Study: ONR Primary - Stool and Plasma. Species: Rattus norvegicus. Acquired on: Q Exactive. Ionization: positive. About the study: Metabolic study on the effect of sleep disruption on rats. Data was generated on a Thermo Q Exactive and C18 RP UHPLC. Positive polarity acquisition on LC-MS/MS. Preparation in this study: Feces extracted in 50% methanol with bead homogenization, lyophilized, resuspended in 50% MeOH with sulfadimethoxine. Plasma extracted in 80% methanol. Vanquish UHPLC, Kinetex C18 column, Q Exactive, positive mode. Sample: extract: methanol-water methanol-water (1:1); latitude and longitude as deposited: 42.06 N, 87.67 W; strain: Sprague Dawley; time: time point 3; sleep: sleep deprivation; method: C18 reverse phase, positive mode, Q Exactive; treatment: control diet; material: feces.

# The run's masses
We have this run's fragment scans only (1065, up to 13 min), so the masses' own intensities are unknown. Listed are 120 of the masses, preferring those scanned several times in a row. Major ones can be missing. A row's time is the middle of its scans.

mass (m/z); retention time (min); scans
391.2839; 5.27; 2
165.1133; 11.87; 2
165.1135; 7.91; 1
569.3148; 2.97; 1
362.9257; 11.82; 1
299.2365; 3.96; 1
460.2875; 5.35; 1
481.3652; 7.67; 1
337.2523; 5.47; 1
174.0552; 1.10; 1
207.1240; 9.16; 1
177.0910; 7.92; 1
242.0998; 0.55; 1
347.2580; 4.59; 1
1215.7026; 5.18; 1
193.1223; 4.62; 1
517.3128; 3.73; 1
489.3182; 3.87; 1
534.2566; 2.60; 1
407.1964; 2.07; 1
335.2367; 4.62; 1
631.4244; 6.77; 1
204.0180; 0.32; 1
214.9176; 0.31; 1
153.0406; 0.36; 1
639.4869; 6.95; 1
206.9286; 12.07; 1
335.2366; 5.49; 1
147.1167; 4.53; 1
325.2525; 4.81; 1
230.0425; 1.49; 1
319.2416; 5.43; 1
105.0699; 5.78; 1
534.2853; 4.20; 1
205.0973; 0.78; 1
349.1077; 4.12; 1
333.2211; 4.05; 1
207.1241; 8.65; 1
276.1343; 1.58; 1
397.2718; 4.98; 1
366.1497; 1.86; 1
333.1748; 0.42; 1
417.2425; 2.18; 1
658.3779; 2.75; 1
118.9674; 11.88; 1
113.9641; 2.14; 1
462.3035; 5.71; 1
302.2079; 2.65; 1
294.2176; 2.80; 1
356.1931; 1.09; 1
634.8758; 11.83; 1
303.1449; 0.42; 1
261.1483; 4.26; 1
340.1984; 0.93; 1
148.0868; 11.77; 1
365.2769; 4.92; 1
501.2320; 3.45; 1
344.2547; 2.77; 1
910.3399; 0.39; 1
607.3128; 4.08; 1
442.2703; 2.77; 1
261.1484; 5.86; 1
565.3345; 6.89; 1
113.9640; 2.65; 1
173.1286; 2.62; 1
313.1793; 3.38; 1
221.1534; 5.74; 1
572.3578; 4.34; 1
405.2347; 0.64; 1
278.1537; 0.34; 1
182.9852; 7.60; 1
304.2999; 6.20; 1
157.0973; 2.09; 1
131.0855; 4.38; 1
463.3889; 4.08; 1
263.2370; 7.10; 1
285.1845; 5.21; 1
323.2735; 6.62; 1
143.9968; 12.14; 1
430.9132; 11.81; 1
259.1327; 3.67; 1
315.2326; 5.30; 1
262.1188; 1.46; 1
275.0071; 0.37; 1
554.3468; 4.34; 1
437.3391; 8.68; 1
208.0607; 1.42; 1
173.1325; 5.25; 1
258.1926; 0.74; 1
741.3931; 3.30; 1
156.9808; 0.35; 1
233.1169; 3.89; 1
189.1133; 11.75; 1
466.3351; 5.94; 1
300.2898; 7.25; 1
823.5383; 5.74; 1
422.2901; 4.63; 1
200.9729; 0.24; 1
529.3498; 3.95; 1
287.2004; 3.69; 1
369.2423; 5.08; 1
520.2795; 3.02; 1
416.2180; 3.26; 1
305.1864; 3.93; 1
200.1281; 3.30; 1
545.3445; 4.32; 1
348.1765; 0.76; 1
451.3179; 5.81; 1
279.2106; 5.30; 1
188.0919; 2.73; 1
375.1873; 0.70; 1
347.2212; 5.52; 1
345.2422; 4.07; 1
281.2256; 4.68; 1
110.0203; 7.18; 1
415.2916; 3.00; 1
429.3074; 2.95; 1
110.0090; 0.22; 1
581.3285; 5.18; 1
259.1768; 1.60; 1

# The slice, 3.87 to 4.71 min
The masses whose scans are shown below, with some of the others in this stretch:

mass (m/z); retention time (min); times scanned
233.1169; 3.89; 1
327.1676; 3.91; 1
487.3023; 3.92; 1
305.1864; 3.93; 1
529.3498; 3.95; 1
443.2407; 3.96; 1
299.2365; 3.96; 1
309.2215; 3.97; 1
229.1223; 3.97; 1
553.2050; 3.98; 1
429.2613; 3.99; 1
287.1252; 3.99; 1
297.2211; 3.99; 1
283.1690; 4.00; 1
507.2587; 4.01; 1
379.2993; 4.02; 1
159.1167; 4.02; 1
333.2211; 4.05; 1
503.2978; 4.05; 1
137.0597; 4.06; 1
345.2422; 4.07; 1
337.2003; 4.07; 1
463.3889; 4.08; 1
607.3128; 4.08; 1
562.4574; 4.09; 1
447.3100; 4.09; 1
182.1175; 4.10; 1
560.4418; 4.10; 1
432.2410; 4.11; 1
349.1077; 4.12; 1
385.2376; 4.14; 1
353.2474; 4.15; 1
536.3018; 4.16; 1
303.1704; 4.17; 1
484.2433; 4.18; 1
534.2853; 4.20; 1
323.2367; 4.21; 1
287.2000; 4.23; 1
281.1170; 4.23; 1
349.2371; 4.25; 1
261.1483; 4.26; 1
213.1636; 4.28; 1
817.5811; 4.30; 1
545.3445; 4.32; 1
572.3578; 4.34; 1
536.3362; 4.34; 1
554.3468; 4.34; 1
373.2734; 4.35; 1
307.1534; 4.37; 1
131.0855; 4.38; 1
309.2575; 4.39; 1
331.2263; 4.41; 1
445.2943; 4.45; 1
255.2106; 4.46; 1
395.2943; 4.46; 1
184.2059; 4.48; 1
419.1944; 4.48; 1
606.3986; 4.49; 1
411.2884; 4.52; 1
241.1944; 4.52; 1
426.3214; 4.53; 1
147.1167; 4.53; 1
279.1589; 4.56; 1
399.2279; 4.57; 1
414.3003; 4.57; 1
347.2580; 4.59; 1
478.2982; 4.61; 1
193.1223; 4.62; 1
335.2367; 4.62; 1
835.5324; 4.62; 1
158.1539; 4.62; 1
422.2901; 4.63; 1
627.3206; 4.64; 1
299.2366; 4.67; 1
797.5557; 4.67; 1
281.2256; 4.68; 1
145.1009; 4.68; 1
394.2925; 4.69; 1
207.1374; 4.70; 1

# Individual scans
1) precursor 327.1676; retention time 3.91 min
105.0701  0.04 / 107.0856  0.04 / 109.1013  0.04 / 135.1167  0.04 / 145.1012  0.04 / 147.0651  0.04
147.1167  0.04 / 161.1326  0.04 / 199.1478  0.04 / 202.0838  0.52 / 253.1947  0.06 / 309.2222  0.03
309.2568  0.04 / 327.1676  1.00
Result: Ion formula probably C17H24N2NaO3+. This scan alone may not settle the call.
Fragment ions:
  327.1676: C17H24N2NaO3+ precursor
  202.0838: C10H13NNaO2+
  199.1478: C15H19+
  161.1326: C12H17+
  147.1167: C11H15+
  145.1012: C11H13+
  135.1167: C10H15+
  109.1013: C8H13+
  107.0856: C8H11+
  105.0701: C8H9+

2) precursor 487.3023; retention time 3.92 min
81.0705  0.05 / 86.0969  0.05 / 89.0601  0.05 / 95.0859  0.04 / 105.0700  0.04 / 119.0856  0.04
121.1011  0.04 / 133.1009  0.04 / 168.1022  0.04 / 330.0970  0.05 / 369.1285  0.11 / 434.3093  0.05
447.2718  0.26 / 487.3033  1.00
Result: Low-mass fragments fit 133.1009 C10H13+, 121.1011 C9H13+, 119.0856 C9H11+, 105.0700 C8H9+, 95.0859 C7H11+, 89.0601 C4H9O2+, 86.0969 C5H12N+, 81.0705 C6H9+.

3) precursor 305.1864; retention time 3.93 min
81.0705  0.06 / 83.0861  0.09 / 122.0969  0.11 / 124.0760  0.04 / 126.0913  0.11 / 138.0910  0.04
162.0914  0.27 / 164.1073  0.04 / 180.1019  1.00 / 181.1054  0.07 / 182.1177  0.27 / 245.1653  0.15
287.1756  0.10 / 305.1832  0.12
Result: Ion formula probably C17H25N2O3+. This ion alone may not settle the call.
Fragment ions:
  305.1832: C17H25N2O3+ precursor
  287.1756: C17H23N2O2+ loss of H2O
  245.1653: C15H21N2O+ loss of C2H4O2
  182.1177: C10H16NO2+
  180.1019: C10H14NO2+
  162.0914: C10H12NO+
  126.0913: C7H12NO+
  122.0969: C8H12N+
  83.0861: C6H11+
  81.0705: C6H9+

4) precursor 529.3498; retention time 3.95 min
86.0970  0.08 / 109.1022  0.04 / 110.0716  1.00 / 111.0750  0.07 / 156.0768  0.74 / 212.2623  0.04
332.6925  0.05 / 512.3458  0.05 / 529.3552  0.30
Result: Low-mass fragments fit 156.0768 C6H10N3O2+, 110.0716 C5H8N3+, 86.0970 C5H12N+.

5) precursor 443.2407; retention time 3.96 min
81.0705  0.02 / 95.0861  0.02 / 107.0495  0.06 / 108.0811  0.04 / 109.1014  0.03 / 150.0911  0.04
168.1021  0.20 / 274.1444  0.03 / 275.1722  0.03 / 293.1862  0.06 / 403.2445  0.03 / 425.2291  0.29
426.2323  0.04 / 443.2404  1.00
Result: Likely formula C24H36O6 ([M+Na]+, ion C24H36NaO6+).

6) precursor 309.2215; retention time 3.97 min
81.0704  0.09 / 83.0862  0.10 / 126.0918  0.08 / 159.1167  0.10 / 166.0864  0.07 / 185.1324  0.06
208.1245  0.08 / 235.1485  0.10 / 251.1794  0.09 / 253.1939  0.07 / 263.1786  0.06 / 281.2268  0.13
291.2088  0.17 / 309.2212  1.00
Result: Ion formula probably C22H29O+. This scan alone may not settle the call.
Fragment ions:
  309.2212: C22H29O+ precursor
  281.2268: C21H29+ loss of CO
  263.1786: C20H23+ loss of C2H6O
  251.1794: C19H23+ loss of C3H6O
  235.1485: C18H19+ loss of C4H10O
  208.1245: C16H16+•
  185.1324: C14H17+
  159.1167: C12H15+
  83.0862: C6H11+
  81.0704: C6H9+

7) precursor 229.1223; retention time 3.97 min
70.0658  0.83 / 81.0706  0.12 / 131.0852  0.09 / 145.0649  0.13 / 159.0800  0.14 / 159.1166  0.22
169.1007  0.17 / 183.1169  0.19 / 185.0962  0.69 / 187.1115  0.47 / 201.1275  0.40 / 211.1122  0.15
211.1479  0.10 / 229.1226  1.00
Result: Mass differences fit CO to 201.1275, C2H2O to 187.1115, CH2O2 to 183.1169, C2H4O2 to 169.1007. Low-mass fragments fit 169.1007 C13H13+, 159.1166 C12H15+, 131.0852 C10H11+.

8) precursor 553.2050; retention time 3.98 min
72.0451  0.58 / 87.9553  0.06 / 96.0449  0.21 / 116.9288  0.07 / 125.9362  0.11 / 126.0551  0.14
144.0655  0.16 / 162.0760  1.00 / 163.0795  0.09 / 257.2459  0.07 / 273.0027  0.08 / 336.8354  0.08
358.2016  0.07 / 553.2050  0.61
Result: Low-mass fragments fit 144.0655 C6H10NO3+, 126.0551 C6H8NO2+, 96.0449 C5H6NO+.

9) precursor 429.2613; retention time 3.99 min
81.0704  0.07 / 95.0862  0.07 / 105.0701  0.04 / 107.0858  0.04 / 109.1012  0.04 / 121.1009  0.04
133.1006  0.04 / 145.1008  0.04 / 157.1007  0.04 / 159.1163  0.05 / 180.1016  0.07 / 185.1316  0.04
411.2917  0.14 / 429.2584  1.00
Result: Low-mass fragments fit 157.1007 C12H13+, 145.1008 C11H13+, 121.1009 C9H13+, 109.1012 C8H13+, 107.0858 C8H11+, 105.0701 C8H9+, 95.0862 C7H11+, 81.0704 C6H9+.

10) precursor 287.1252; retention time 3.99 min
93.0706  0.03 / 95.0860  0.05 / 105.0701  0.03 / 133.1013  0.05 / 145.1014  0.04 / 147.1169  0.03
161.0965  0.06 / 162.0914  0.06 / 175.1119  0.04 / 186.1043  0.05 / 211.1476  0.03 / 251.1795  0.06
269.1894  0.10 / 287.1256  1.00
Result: Likely formula C15H20O4 ([M+Na]+, ion C15H20NaO4+).
Fragment ions:
  287.1256: C15H20NaO4+ precursor
  186.1043: C13H14O+•
  175.1119: C12H15O+
  161.0965: C11H13O+
  147.1169: C11H15+
  145.1014: C11H13+
  133.1013: C10H13+
  105.0701: C8H9+
  95.0860: C7H11+
  93.0706: C7H9+

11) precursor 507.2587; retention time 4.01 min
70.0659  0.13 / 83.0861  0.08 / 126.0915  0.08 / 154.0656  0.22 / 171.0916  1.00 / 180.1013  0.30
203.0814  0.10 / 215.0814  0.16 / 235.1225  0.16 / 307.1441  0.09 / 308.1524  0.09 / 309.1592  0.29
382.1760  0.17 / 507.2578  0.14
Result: Ion formula probably C28H35N4O5+.
Fragment ions:
  507.2578: C28H35N4O5+ precursor
  382.1760: C21H24N3O4+
  309.1592: C19H21N2O2+
  307.1441: C19H19N2O2+
  235.1225: C16H15N2+
  215.0814: C12H11N2O2+
  203.0814: C11H11N2O2+
  180.1013: C10H14NO2+
  171.0916: C11H11N2+
  154.0656: C11H8N+
  126.0915: C7H12NO+
  83.0861: C6H11+
  70.0659: C4H8N+

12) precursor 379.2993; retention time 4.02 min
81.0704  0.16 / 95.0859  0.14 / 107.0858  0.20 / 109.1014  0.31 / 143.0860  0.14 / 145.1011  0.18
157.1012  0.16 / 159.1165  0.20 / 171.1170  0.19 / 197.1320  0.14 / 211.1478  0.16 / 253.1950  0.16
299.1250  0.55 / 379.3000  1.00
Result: Composition C27H39O+; not identified further. Likely class: Steroids and steroid derivatives.
Fragment ions:
  379.3000: C27H39O+ precursor
  253.1950: C19H25+
  211.1478: C16H19+
  197.1320: C15H17+
  171.1170: C13H15+
  159.1165: C12H15+
  157.1012: C12H13+
  145.1011: C11H13+
  143.0860: C11H11+
  109.1014: C8H13+
  107.0858: C8H11+
  95.0859: C7H11+
  81.0704: C6H9+

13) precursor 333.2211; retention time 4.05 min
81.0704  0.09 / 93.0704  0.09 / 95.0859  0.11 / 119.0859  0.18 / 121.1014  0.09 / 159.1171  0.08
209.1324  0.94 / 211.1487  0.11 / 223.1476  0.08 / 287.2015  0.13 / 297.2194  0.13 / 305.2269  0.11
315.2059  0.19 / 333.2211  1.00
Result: Ion formula probably C24H29O+. May be an in-source fragment.
Fragment ions:
  333.2211: C24H29O+ precursor
  305.2269: C23H29+ loss of CO
  223.1476: C17H19+
  211.1487: C16H19+
  209.1324: C16H17+
  159.1171: C12H15+
  121.1014: C9H13+
  119.0859: C9H11+
  95.0859: C7H11+
  93.0704: C7H9+
  81.0704: C6H9+

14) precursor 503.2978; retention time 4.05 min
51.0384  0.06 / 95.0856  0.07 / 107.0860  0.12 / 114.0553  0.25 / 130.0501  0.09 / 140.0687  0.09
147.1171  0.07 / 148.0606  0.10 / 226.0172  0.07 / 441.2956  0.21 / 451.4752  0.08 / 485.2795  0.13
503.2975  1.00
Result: Composition C27H44NaO7+; not identified further. This scan alone may not settle the call.

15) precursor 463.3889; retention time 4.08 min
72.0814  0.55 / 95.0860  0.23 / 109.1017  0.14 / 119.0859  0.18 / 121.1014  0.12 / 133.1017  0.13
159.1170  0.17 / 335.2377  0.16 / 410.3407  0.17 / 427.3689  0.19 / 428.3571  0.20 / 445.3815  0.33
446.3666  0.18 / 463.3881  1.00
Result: Likely formula C28H50N2O3 ([M+H]+, ion C28H51N2O3+). Likely class: Steroids and steroid derivatives.
Fragment ions:
  463.3881: C28H51N2O3+ precursor
  427.3689: C28H47N2O+ loss of 2 H2O
  410.3407: C28H44NO+ loss of 2 H2O + NH3
  159.1170: C12H15+
  133.1017: C10H13+
  121.1014: C9H13+
  119.0859: C9H11+
  109.1017: C8H13+
  95.0860: C7H11+
  72.0814: C4H10N+
Ranked candidates for C28H50N2O3 [M+H]+:
  0.14 CC(CCC(=O)NCCCCN)C1CCC2C3CC(O)C4CC(O)CCC4(C)C3CCC12C (in silico)
  0.03 CC(CCC(=O)NCCCCN)C1CCC2C3C(O)CC4CCCCC4(C)C3CC(O)C12C (in silico)
  0.83 something else

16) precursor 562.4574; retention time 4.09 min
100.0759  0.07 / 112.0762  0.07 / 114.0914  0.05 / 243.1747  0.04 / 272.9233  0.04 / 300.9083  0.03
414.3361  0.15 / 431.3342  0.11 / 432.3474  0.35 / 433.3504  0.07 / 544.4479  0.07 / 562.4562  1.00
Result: Likely formula C33H59N3O4 ([M+H]+, ion C33H60N3O4+). Likely class: Steroids and steroid derivatives.
Fragment ions:
  562.4562: C33H60N3O4+ precursor
  544.4479: C33H58N3O3+ loss of H2O
  432.3474: C27H46NO3+
  414.3361: C27H44NO2+
  243.1747: C17H23O+
  114.0914: C6H12NO+
  112.0762: C6H10NO+
  100.0759: C5H10NO+
Ranked candidates for C33H59N3O4 [M+H]+:
  0.18 CC(=O)NCCCCNCCCNC(=O)CCC(C)C1CCC2C3CCC4CC(O)CCC4(C)C3CC(O)C12C
  0.15 CC(=O)NCCCCNCCCNC(=O)CCC(C)C1CCC2C3CC(O)C4CC(O)CCC4(C)C3CCC12C
  0.11 N-acetyl-spermidine-CDCA, CC(=O)NCCCCNCCCNC(=O)CCC(C)C1CCC2C3C(O)CC4CC(O)CCC4(C)C3CCC12C
  0.56 something else

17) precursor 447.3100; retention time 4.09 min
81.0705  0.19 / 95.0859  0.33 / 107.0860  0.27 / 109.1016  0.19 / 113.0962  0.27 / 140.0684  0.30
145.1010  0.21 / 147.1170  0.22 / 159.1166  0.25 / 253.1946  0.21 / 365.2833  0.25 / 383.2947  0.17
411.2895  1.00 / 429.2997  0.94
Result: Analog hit: cholic acid | CC(CCC(=O)O)C1CCC2C3C(O)CC4CC(O)CCC4(C)C3CC(O)C12C | [M+H-H2O]+ | delta +56.0262 | +C3H4O. (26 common, 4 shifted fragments) Ion formula C27H43O5+. The link is tentative.
Fragment ions:
  429.2997: C27H41O4+ loss of H2O
  411.2895: C27H39O3+ loss of 2 H2O
  365.2833: C26H37O+
  159.1166: C12H15+
  147.1170: C11H15+
  145.1010: C11H13+
  109.1016: C8H13+
  107.0860: C8H11+
  95.0859: C7H11+
  81.0705: C6H9+

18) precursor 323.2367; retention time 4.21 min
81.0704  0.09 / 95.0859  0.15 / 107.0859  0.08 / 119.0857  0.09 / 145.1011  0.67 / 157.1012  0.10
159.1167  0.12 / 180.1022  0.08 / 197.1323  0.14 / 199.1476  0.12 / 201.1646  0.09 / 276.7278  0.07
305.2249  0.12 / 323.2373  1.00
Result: Composition C23H31O+; not identified further.
Fragment ions:
  323.2373: C23H31O+ precursor
  201.1646: C15H21+
  199.1476: C15H19+
  197.1323: C15H17+
  159.1167: C12H15+
  157.1012: C12H13+
  145.1011: C11H13+
  119.0857: C9H11+
  107.0859: C8H11+
  95.0859: C7H11+
  81.0704: C6H9+

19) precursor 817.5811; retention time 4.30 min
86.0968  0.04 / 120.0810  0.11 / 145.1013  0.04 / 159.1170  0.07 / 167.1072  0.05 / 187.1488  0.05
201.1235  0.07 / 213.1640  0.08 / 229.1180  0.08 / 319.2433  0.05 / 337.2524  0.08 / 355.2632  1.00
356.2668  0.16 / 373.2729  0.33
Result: [2M+H]+ of C24H40O5. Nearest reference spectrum cholic acid, CC(CCC(=O)O)C1CCC2C3C(O)CC4CC(O)CCC4(C)C3CC(O)C12C; the fit is partial, so an isomer is as likely. The spectrum does not separate it from Cygnocholic acid (CC(CCC(=O)O)C1CC(O)C2C3C(O)CC4CC(O)CCC4(C)C3CCC12C). (Lipids and lipid-like molecules > Steroids and steroid derivatives).
Fragment ions:
  373.2729: C24H37O3+
  355.2632: C24H35O2+
  337.2524: C24H33O+
  319.2433: C24H31+
  213.1640: C16H21+
  167.1072: C10H15O2+
  159.1170: C12H15+

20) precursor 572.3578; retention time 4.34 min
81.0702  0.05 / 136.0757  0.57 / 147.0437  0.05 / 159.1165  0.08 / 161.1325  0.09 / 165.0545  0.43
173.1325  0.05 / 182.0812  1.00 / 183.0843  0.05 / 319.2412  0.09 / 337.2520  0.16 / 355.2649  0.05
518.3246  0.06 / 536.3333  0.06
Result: Likely formula C33H49NO7 ([M+H]+, ion C33H50NO7+). Likely class: Steroids and steroid derivatives.
Fragment ions:
  337.2520: C24H33O+
  319.2412: C24H31+
  182.0812: C9H12NO3+
  173.1325: C13H17+
  165.0545: C9H9O3+
  161.1325: C12H17+
  159.1165: C12H15+
  147.0437: C9H7O2+
  136.0757: C8H10NO+
  81.0702: C6H9+

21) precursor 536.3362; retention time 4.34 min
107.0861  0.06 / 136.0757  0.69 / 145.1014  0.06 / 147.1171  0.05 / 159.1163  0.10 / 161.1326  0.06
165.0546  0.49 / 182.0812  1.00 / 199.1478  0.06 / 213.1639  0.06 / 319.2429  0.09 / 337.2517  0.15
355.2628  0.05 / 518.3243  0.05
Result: Elutes with scan 20, and the two masses fit one molecule, C33H49NO7, as [M+H]+ there and [M+H-2H2O]+ here. [M+H-2H2O]+ of C33H49NO7, probably Tyr-CA, CC(CCC(=O)NC(Cc1ccc(O)cc1)C(=O)O)C1CCC2C3C(O)CC4CC(O)CCC4(C)C3CC(O)C12C. Likely class: Steroids and steroid derivatives.
Fragment ions:
  355.2628: C24H35O2+
  337.2517: C24H33O+
  319.2429: C24H31+
  213.1639: C16H21+
  199.1478: C15H19+
  182.0812: C9H12NO3+ (*NC(Cc1ccc(O)cc1)C(=O)O)
  165.0546: C9H9O3+ (*C(Cc1ccc(O)cc1)C(=O)O)
  161.1326: C12H17+
  159.1163: C12H15+
  147.1171: C11H15+
  145.1014: C11H13+
  136.0757: C8H10NO+ tyrosine immonium
  107.0861: C8H11+
Ranked candidates for C33H49NO7 [M+H-2H2O]+:
  0.71 Tyr-CA, CC(CCC(=O)NC(Cc1ccc(O)cc1)C(=O)O)C1CCC2C3C(O)CC4CC(O)CCC4(C)C3CC(O)C12C
  0.29 something else

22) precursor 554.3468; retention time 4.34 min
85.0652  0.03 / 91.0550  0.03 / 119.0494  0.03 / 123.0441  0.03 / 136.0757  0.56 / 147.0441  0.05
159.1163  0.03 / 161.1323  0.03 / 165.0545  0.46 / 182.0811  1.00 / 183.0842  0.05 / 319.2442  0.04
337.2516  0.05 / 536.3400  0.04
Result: Elutes with scan 21, and together they fit one molecule, C33H49NO7, as [M+H-2H2O]+ there and [M+H-H2O]+ here. So this ion is probably C33H48NO6+.
Fragment ions:
  337.2516: C24H33O+
  182.0811: C9H12NO3+
  165.0545: C9H9O3+
  147.0441: C9H7O2+
  136.0757: C8H10NO+

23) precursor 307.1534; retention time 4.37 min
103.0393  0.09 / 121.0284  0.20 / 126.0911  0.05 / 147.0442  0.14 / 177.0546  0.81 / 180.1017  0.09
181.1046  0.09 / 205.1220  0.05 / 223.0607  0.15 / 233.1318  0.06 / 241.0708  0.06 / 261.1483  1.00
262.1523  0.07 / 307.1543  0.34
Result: Composition C17H23O5+; not identified further.
Fragment ions:
  307.1543: C17H23O5+ precursor
  261.1483: C16H21O3+ loss of CH2O2
  223.0607: C11H11O5+ loss of C6H12
  205.1220: C13H17O2+
  177.0546: C10H9O3+
  147.0442: C9H7O2+
  121.0284: C7H5O2+
  103.0393: C4H7O3+

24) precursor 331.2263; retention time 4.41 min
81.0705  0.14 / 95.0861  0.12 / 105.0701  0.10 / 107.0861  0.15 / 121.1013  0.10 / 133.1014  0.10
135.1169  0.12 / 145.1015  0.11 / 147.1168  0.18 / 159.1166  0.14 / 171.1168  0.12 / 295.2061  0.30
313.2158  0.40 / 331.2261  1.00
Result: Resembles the [M+H]+ spectrum of 9-acetyl-17-hydroxy-10,14-dimethyl-20-oxahexacyclo[11.9.0.0<2,10>.0<4,9>.0<14, 19>.0<19,21>]docosane (CC(=O)C12CCCCC1CC1C3CC4OC45CC(O)CCC5(C)C3CCC12C, m/z 387.2894); the precursor differs by -C4H8. (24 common, 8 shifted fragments) Likely C21H30O3, observed as [M+H]+. The link is tentative.
Fragment ions:
  331.2261: C21H31O3+ precursor
  313.2158: C21H29O2+ loss of H2O
  295.2061: C21H27O+ loss of 2 H2O
  171.1168: C13H15+
  159.1166: C12H15+
  147.1168: C11H15+
  145.1015: C11H13+
  135.1169: C10H15+
  133.1014: C10H13+
  121.1013: C9H13+
  107.0861: C8H11+
  105.0701: C8H9+
  95.0861: C7H11+
  81.0705: C6H9+

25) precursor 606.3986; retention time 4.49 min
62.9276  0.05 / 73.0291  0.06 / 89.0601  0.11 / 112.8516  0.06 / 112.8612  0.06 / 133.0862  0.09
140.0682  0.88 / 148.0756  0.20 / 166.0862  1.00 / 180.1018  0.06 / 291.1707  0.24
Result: Low-mass fragments fit 133.0862 C6H13O3+, 89.0601 C4H9O2+, 73.0291 C3H5O2+.

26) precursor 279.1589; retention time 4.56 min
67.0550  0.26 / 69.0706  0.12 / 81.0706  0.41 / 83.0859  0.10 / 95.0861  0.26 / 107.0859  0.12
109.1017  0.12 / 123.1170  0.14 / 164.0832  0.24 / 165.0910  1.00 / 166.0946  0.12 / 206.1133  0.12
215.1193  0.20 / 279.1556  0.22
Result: Likely formula C16H22O4 ([M+H]+, ion C16H23O4+).
Fragment ions:
  165.0910: C10H13O2+
  164.0832: C10H12O2+•
  123.1170: C9H15+
  109.1017: C8H13+
  107.0859: C8H11+
  95.0861: C7H11+
  83.0859: C6H11+
  81.0706: C6H9+
  69.0706: C5H9+
  67.0550: C5H7+
Ranked candidates for C16H22O4 [M+H]+:
  0.14 alpha-Cehc, Cc1c(C)c2c(c(C)c1O)CCC(C)(CCC(=O)O)O2
  0.10 alpha-tocopheronolactone, Cc1c(C)c(O)c(CCC2(C)CCC(=O)O2)c(C)c1O
  0.04 CC(=O)OCC1(C)CCc2c(C)c(O)c(C)c(C)c2O1
  0.72 something else

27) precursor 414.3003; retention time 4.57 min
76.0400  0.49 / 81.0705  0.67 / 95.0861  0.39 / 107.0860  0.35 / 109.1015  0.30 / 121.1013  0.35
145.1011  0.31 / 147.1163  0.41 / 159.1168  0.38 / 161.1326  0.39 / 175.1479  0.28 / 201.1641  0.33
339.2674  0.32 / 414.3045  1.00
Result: C26H43NO5, seen as [M+H-2H2O]+. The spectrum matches Glycoursodeoxycholic acid, C12CCC(C(C)CCC(=O)NCC(=O)O)C1(C)CCC1C2C(O)CC2CC(O)CCC21C (MSI level 2). The spectrum does not separate it from glycodeoxycholic acid (CC(CCC(=O)NCC(=O)O)C1CCC2C3CCC4CC(O)CCC4(C)C3CC(O)C12C).
Fragment ions:
  414.3045: C26H40NO3+ precursor
  339.2674: C24H35O+ loss of C2H5NO2
  201.1641: C15H21+
  175.1479: C13H19+
  161.1326: C12H17+
  159.1168: C12H15+
  147.1163: C11H15+
  145.1011: C11H13+
  121.1013: C9H13+
  109.1015: C8H13+
  107.0860: C8H11+
  95.0861: C7H11+
  81.0705: C6H9+
  76.0400: C2H6NO2+

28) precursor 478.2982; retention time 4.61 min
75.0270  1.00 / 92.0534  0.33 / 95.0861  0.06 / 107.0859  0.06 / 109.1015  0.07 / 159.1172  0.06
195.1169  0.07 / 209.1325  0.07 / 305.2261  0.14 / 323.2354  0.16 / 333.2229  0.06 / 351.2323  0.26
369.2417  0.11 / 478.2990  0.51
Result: Likely formula C27H43NO4S ([M+H]+, ion C27H44NO4S+).
Fragment ions:
  478.2990: C27H44NO4S+ precursor
  369.2417: C24H33O3+
  351.2323: C24H31O2+
  333.2229: C24H29O+
  209.1325: C16H17+
  195.1169: C15H15+
  159.1172: C12H15+
  109.1015: C8H13+
  107.0859: C8H11+
  95.0861: C7H11+
  92.0534: C3H10NS+
  75.0270: C3H7S+
Ranked candidates for C27H43NO4S [M+H]+:
  0.14 CSCCNC(=O)CCC(C)C1CCC2C3C(=O)CC4CC(O)CCC4(C)C3CC(=O)C12C (in silico)
  0.86 something else

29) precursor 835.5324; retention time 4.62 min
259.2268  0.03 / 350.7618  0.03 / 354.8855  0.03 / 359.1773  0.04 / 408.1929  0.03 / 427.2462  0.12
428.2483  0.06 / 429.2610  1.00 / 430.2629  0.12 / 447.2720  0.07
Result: Composition C48H76NaO10+; not identified further. Likely class: Steroids and steroid derivatives.
Fragment ions:
  447.2720: C24H40NaO6+
  429.2610: C24H38NaO5+
  427.2462: C24H36NaO5+

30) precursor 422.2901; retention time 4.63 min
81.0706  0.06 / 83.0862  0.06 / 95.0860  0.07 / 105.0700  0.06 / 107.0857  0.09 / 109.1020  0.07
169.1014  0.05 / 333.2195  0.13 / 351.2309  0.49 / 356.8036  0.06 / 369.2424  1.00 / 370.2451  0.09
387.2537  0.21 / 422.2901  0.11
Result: Ion formula probably C24H40NO5+.
Fragment ions:
  422.2901: C24H40NO5+ precursor
  387.2537: C24H35O4+ loss of H2O + NH3
  369.2424: C24H33O3+ loss of 2 H2O + NH3
  351.2309: C24H31O2+
  169.1014: C13H13+
  109.1020: C8H13+
  107.0857: C8H11+
  105.0700: C8H9+
  95.0860: C7H11+
  83.0862: C6H11+
  81.0706: C6H9+
Ranked candidates for C24H36O5 [M+NH4]+:
  0.24 12alpha-hydroxy-3,7-diketocholanic acid, CC(CCC(=O)O)C1CCC2C3C(=O)CC4CC(=O)CCC4(C)C3CC(O)C12C
  0.04 CC(CCC(=O)O)C1CCC2C3CC(=O)C4CC(=O)CCC4(C)C3CC(O)C12C
  0.72 something else

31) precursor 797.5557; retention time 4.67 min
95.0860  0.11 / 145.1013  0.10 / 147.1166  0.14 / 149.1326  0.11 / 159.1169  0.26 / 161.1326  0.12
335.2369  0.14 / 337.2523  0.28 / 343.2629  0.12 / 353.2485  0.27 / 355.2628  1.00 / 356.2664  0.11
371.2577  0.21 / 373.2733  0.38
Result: Low-mass fragments fit 161.1326 C12H17+, 159.1169 C12H15+, 149.1326 C11H17+, 147.1166 C11H15+, 145.1013 C11H13+, 95.0860 C7H11+.

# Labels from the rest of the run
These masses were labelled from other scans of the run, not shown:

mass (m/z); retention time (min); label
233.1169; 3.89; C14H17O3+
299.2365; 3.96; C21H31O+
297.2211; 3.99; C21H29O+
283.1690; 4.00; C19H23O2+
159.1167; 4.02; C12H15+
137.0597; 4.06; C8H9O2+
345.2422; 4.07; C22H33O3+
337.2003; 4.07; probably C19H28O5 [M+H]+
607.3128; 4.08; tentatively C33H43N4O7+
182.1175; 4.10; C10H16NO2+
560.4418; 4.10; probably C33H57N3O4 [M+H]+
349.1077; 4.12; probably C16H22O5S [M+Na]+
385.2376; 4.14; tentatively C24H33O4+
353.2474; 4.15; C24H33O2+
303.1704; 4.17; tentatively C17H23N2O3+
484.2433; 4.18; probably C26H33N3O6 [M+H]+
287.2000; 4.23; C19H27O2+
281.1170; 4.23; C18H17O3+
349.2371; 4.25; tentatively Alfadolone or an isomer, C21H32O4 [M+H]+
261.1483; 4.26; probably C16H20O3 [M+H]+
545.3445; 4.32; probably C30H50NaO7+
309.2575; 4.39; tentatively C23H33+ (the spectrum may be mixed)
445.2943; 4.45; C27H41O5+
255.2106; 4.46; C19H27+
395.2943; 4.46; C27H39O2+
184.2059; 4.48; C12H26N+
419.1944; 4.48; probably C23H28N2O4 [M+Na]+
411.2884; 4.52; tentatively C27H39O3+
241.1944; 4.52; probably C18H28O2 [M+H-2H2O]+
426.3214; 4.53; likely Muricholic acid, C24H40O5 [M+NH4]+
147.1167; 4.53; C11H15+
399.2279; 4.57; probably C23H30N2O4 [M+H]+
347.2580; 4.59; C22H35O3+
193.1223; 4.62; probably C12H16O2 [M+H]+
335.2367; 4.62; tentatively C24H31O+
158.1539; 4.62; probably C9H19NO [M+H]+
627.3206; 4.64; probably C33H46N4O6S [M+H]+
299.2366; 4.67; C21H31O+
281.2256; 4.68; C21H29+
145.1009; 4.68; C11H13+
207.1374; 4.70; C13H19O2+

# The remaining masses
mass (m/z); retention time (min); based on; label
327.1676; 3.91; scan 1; tentatively C17H24N2NaO3+
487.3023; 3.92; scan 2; unassigned
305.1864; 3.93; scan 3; tentatively C17H25N2O3+
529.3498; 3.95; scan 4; unassigned
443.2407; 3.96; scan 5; probably C24H36O6 [M+Na]+
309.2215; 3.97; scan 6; tentatively C22H29O+
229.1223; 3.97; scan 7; unassigned
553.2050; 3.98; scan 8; unassigned
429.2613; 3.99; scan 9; unassigned
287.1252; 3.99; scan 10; probably C15H20O4 [M+Na]+
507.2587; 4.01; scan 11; tentatively C28H35N4O5+
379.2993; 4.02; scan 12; C27H39O+
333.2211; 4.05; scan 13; tentatively C24H29O+
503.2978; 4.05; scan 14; probably C27H44NaO7+
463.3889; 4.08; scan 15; probably C28H50N2O3 [M+H]+
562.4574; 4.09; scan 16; probably C33H59N3O4 [M+H]+
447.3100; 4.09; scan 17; C27H43O5+
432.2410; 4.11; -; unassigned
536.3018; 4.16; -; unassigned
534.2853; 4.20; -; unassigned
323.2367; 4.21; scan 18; C23H31O+
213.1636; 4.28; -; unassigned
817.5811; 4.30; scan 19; tentatively cholic acid or an isomer, C24H40O5 [2M+H]+
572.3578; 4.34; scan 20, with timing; probably [M+H]+ of the molecule that gives 536.3362 (likely Tyr-CA)
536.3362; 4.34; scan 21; likely Tyr-CA, C33H49NO7 [M+H-2H2O]+
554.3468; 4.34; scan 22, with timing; probably [M+H-H2O]+ of the molecule that gives 536.3362 (likely Tyr-CA)
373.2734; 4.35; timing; probably [M+H-2H2O]+ of the molecule that gives 817.5811 (tentatively cholic acid or an isomer)
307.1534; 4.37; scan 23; C17H23O5+
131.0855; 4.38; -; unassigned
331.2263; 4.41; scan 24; probably C21H30O3 [M+H]+
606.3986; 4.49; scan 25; unassigned
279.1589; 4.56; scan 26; probably C16H22O4 [M+H]+
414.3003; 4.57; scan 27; putatively Glycoursodeoxycholic acid or an isomer, C26H43NO5 [M+H-2H2O]+
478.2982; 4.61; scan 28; probably C27H43NO4S [M+H]+
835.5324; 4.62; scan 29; C48H76NaO10+
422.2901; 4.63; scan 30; tentatively C24H40NO5+
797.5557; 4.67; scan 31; unassigned
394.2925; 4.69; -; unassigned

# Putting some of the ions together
- At 4.30 min, 2 masses probably come from one molecule, tentatively cholic acid or an isomer (C24H40O5): 817.5811 [2M+H]+ and 373.2734 [M+H-2H2O]+.
- At 4.34 min, 3 masses probably come from one molecule, likely Tyr-CA (C33H49NO7): 536.3362 [M+H-2H2O]+, 572.3578 [M+H]+ and 554.3468 [M+H-H2O]+.